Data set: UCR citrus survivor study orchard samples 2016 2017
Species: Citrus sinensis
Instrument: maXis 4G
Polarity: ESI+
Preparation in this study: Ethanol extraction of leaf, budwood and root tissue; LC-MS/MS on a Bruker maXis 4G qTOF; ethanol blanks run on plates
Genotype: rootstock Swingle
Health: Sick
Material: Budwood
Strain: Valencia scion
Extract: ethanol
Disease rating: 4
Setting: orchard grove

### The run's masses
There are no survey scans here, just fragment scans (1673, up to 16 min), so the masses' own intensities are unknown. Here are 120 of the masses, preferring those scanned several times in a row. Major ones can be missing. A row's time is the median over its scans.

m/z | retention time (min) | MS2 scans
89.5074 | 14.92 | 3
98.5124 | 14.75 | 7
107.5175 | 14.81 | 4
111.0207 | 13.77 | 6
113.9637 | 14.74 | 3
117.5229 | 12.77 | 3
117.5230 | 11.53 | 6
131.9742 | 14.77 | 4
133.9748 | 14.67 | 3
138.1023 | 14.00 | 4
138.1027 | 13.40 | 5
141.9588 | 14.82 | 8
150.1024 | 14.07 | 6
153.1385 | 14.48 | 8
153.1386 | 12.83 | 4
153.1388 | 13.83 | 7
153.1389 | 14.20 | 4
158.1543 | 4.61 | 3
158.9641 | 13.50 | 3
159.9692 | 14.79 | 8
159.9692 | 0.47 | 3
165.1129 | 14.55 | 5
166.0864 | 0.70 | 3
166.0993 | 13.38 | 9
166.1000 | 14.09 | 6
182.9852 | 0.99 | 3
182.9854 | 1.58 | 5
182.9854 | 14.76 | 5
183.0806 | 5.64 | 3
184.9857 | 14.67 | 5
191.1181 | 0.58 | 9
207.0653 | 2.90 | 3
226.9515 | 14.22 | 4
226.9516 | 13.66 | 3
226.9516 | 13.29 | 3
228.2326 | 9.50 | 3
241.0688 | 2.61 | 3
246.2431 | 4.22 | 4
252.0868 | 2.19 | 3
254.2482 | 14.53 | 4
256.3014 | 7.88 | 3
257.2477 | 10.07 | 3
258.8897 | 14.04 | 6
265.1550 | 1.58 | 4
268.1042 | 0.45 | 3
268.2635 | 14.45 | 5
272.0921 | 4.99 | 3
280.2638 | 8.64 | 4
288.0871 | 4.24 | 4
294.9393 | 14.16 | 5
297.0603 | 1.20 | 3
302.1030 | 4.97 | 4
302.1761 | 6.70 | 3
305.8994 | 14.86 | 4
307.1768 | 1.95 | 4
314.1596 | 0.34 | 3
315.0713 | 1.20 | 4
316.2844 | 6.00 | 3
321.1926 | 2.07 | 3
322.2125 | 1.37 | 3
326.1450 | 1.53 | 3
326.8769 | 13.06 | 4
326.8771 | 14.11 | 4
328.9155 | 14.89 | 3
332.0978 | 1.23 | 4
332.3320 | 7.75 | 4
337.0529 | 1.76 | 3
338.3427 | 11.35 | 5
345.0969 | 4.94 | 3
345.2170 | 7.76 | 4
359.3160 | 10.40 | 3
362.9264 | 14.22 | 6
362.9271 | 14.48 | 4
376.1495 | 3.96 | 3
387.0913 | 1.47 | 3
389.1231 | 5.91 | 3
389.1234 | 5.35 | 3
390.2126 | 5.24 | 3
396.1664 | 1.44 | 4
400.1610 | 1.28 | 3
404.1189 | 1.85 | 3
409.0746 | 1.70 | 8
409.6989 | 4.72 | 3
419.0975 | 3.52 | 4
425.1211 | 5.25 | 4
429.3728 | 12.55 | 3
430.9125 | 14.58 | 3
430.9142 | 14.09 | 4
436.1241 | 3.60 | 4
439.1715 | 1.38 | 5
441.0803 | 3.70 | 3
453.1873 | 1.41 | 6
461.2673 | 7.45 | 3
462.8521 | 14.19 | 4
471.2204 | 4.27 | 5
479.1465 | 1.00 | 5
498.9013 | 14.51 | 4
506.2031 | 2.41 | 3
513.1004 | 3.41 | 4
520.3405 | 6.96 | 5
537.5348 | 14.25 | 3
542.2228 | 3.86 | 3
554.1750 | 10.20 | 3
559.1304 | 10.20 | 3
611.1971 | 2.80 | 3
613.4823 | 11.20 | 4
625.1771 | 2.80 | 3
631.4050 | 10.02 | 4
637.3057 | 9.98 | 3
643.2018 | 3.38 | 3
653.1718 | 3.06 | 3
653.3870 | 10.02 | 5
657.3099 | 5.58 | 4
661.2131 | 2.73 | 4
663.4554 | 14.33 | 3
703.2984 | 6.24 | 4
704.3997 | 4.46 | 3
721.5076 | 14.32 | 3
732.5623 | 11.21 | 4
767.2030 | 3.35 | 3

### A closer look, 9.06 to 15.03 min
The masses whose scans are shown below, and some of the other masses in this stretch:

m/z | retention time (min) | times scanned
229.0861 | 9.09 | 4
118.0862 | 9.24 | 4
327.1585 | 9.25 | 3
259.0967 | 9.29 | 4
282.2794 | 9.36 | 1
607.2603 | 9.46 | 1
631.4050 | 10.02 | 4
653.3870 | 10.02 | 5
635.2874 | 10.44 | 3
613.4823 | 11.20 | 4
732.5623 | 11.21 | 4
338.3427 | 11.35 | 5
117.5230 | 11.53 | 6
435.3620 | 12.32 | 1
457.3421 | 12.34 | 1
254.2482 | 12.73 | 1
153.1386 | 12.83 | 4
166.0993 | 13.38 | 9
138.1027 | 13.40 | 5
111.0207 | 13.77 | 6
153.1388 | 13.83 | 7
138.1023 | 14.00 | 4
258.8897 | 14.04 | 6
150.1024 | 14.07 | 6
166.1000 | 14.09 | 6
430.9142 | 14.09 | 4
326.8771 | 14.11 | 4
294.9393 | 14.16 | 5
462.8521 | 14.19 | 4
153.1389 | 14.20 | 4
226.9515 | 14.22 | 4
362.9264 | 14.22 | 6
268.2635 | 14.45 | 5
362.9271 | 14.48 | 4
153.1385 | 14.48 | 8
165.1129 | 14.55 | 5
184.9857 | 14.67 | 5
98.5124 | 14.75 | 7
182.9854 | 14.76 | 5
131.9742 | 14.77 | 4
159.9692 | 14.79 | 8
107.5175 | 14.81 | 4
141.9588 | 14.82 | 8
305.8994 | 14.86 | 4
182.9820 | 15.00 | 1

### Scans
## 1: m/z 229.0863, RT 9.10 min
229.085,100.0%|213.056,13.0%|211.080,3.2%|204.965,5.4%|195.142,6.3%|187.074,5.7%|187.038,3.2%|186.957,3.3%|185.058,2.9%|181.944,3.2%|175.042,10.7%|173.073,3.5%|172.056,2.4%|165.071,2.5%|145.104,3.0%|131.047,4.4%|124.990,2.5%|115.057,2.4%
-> Composition C14H13O3+; not identified further.

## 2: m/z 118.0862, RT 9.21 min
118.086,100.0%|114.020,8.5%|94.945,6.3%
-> Composition C5H12NO2+; not identified further. This scan alone may not settle the call.

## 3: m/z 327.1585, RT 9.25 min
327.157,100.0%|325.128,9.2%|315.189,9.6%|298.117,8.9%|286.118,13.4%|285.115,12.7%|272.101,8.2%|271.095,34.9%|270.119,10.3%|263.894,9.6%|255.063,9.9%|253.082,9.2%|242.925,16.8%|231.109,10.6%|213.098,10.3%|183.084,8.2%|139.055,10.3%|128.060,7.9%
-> Tentative composition C20H23O4+.

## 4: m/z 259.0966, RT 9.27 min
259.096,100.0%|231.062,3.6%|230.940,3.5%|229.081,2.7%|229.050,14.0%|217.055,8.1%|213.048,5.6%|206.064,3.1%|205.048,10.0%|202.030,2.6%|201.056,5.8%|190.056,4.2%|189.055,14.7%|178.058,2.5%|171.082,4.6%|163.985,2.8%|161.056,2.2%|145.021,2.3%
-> Ion C15H15O4+, likely [M+H]+ of C15H14O4; structure open.

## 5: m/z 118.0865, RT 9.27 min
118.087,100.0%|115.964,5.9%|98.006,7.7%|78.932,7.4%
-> Tentative composition C5H12NO2+.

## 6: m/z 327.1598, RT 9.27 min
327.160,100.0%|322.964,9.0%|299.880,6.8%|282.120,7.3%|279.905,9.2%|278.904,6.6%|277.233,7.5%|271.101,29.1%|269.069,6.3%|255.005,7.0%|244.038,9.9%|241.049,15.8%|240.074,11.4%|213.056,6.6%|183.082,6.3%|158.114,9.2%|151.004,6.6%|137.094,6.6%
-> Tentative composition C20H23O4+. This scan alone may not settle the call.

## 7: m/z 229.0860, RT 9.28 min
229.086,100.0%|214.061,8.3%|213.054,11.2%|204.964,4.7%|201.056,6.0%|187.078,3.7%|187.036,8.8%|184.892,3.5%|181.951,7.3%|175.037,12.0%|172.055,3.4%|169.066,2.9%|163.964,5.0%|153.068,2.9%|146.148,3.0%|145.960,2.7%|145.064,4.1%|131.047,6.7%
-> Ion C14H13O3+, likely [M+H]+ of C14H12O3; structure open.

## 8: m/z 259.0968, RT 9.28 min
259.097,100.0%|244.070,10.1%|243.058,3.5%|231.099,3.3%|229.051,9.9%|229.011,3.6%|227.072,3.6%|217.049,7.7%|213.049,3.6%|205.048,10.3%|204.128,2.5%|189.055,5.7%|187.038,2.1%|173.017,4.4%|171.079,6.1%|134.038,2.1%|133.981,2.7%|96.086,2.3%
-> Composition C15H15O4+; not identified further.

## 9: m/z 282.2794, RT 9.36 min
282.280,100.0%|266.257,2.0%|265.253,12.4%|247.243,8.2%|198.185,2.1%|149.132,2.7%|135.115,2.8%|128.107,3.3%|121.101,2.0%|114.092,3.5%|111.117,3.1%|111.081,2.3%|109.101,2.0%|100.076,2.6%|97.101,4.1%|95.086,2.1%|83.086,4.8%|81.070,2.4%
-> Composition C18H36NO+; not identified further. (p = 0.99). Likely class: Fatty Acyls.
Peak assignments:
  m/z 282.280 C18H36NO+ precursor
  m/z 265.253 C18H33O+ (loss of NH3)
  m/z 247.243 C18H31+ (loss of H2O + NH3)
  m/z 198.185 C12H24NO+ (loss of C6H12)
  m/z 149.132 C11H17+
  m/z 128.107 C7H14NO+
  m/z 121.101 C9H13+
  m/z 114.092 C6H12NO+
  m/z 111.117 C8H15+
  m/z 111.081 C7H11O+
  m/z 109.101 C8H13+
  m/z 100.076 C5H10NO+
  m/z 97.101 C7H13+
  m/z 95.086 C7H11+
  m/z 83.086 C6H11+
  m/z 81.070 C6H9+

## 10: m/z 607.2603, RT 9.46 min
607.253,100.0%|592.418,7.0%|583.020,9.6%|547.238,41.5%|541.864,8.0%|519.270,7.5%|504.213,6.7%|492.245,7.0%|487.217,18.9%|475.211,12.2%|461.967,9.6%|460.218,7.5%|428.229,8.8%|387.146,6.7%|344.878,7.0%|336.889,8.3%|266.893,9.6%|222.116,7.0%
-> Precursor loses C2H4O2 to 547.238.

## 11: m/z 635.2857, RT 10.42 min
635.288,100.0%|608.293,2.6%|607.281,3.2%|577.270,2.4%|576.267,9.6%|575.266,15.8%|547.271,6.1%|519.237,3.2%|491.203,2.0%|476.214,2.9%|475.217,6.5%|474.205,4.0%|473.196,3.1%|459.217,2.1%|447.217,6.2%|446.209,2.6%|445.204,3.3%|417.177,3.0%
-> Ion C37H39N4O6+, likely [M+H]+ of C37H38N4O6; structure open. (p = 0.92). Likely class: Tetrapyrroles and derivatives.
Peak assignments:
  m/z 635.288 C37H39N4O6+ precursor
  m/z 575.266 C35H35N4O4+ (loss of C2H4O2)
  m/z 547.271 C34H35N4O3+ (loss of C3H4O3)
  m/z 519.237 C32H31N4O3+
  m/z 475.217 C35H27N2+

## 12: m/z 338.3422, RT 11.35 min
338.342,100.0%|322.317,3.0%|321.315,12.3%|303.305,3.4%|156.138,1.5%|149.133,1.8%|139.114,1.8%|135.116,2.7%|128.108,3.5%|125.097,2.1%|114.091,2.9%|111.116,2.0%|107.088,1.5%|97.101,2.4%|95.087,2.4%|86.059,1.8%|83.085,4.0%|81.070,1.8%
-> Ion C22H44NO+, likely [M+H]+ of C22H43NO; structure open. (p = 0.96). Likely class: Fatty Acyls.
Peak assignments:
  m/z 338.342 C22H44NO+ precursor
  m/z 321.315 C22H41O+ (loss of NH3)
  m/z 303.305 C22H39+ (loss of H2O + NH3)
  m/z 156.138 C9H18NO+
  m/z 149.133 C11H17+
  m/z 135.116 C10H15+
  m/z 128.108 C7H14NO+
  m/z 125.097 C8H13O+
  m/z 114.091 C6H12NO+
  m/z 111.116 C8H15+
  m/z 97.101 C7H13+
  m/z 86.059 C4H8NO+
  m/z 83.085 C6H11+
  m/z 81.070 C6H9+

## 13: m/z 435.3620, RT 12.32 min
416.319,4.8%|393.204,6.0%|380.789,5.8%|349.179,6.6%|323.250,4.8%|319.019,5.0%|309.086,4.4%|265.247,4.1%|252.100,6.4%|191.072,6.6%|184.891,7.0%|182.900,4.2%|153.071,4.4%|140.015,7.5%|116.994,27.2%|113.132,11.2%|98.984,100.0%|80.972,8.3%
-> Ion C24H52O4P+, likely [M+H]+ of C24H51O4P; structure open. (p = 0.90). Likely class: Organic phosphoric acids and derivatives.
Possible structures for C24H51O4P [M+H]+ (probability):
  Tris(2-ethylhexyl)phosphate, CCCCC(CC)COP(=O)(OCC(CC)CCCC)OCC(CC)CCCC 0.34
  something else 0.66
Peak assignments:
  m/z 113.132 C8H17+
  m/z 98.984 H4O4P+
  m/z 80.972 H2O3P+

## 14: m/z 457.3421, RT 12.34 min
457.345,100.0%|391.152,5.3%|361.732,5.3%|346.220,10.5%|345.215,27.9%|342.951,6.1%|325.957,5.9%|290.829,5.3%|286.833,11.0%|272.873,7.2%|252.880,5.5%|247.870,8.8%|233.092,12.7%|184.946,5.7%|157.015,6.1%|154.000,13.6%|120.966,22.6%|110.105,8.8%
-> Comes out with scan 13, and the two masses fit one molecule, C24H51O4P, as [M+H]+ there and [M+Na]+ here. [M+Na]+ of C24H51O4P; best candidate, uncertain: Tris(2-ethylhexyl)phosphate, CCCCC(CC)COP(=O)(OCC(CC)CCCC)OCC(CC)CCCC.

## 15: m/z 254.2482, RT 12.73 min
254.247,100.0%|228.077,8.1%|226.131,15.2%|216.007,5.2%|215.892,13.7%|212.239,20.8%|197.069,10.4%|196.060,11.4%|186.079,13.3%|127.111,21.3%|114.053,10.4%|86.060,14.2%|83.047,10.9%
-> Tentative composition C16H32NO+.

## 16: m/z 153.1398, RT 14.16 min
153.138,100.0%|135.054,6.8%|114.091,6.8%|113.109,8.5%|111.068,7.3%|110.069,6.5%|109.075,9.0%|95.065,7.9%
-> Tentative composition C9H17N2+. This scan alone may not settle the call.

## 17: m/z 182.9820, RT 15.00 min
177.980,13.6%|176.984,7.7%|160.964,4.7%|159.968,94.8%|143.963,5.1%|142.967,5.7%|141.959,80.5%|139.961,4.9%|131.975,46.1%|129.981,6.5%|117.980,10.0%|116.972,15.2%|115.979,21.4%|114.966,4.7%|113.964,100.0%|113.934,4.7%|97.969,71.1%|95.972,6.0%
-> Likely inorganic or metal-containing ion. (p = 0.80)

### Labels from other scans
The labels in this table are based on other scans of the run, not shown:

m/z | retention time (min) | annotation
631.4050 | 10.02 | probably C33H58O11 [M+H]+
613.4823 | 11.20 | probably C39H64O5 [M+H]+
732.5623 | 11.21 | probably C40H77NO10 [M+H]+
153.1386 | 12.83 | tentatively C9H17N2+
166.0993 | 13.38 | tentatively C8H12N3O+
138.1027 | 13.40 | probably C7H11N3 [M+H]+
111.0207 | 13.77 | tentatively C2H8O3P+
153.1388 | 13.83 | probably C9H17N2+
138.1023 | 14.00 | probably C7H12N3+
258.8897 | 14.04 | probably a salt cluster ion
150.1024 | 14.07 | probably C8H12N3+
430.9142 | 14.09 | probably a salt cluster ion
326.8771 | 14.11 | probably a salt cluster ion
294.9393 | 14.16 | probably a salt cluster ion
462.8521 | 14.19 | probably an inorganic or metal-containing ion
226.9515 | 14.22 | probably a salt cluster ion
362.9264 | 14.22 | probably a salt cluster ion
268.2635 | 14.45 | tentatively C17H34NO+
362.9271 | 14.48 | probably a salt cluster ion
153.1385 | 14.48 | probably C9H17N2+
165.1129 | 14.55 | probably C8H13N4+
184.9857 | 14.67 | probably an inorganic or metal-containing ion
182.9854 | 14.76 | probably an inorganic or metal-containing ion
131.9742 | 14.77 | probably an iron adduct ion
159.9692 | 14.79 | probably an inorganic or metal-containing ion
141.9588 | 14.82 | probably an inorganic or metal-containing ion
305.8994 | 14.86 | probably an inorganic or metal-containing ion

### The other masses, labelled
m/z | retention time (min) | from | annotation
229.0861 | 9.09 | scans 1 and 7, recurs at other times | probably C14H12O3 [M+H]+ (perhaps background, or a peak's tail)
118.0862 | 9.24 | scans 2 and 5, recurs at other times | probably C5H12NO2+ (perhaps background, or a peak's tail)
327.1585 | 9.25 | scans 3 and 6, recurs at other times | tentatively C20H23O4+ (perhaps background, or a peak's tail)
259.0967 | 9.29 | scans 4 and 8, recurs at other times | probably C15H14O4 [M+H]+ (perhaps background, or a peak's tail)
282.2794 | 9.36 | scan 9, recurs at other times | C18H36NO+ (perhaps background, or a peak's tail)
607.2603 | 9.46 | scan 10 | unknown
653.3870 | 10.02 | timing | probably [M+Na]+ of the molecule that gives 631.4050 (C33H58O11)
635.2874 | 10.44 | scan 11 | probably C37H38N4O6 [M+H]+
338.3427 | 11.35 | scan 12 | probably C22H43NO [M+H]+
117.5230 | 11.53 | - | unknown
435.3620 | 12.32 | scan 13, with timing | probably [M+H]+ of the molecule that gives 457.3421 (tentatively Tris(2-ethylhexyl)phosphate), usually a lab contaminant
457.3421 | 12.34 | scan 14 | tentatively Tris(2-ethylhexyl)phosphate, C24H51O4P [M+Na]+, usually a lab contaminant
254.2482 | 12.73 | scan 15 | tentatively C16H32NO+
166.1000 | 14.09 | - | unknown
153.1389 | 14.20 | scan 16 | tentatively C9H17N2+
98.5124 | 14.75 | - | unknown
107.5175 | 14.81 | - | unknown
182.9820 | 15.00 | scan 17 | probably an inorganic or metal-containing ion

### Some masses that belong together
- At 10.02 min, 2 masses probably come from one molecule, C33H58O11: 631.4050 [M+H]+ and 653.3870 [M+Na]+.
- At 12.34 min, 2 masses probably come from one molecule, tentatively Tris(2-ethylhexyl)phosphate (C24H51O4P), usually a lab contaminant: 457.3421 [M+Na]+ and 435.3620 [M+H]+.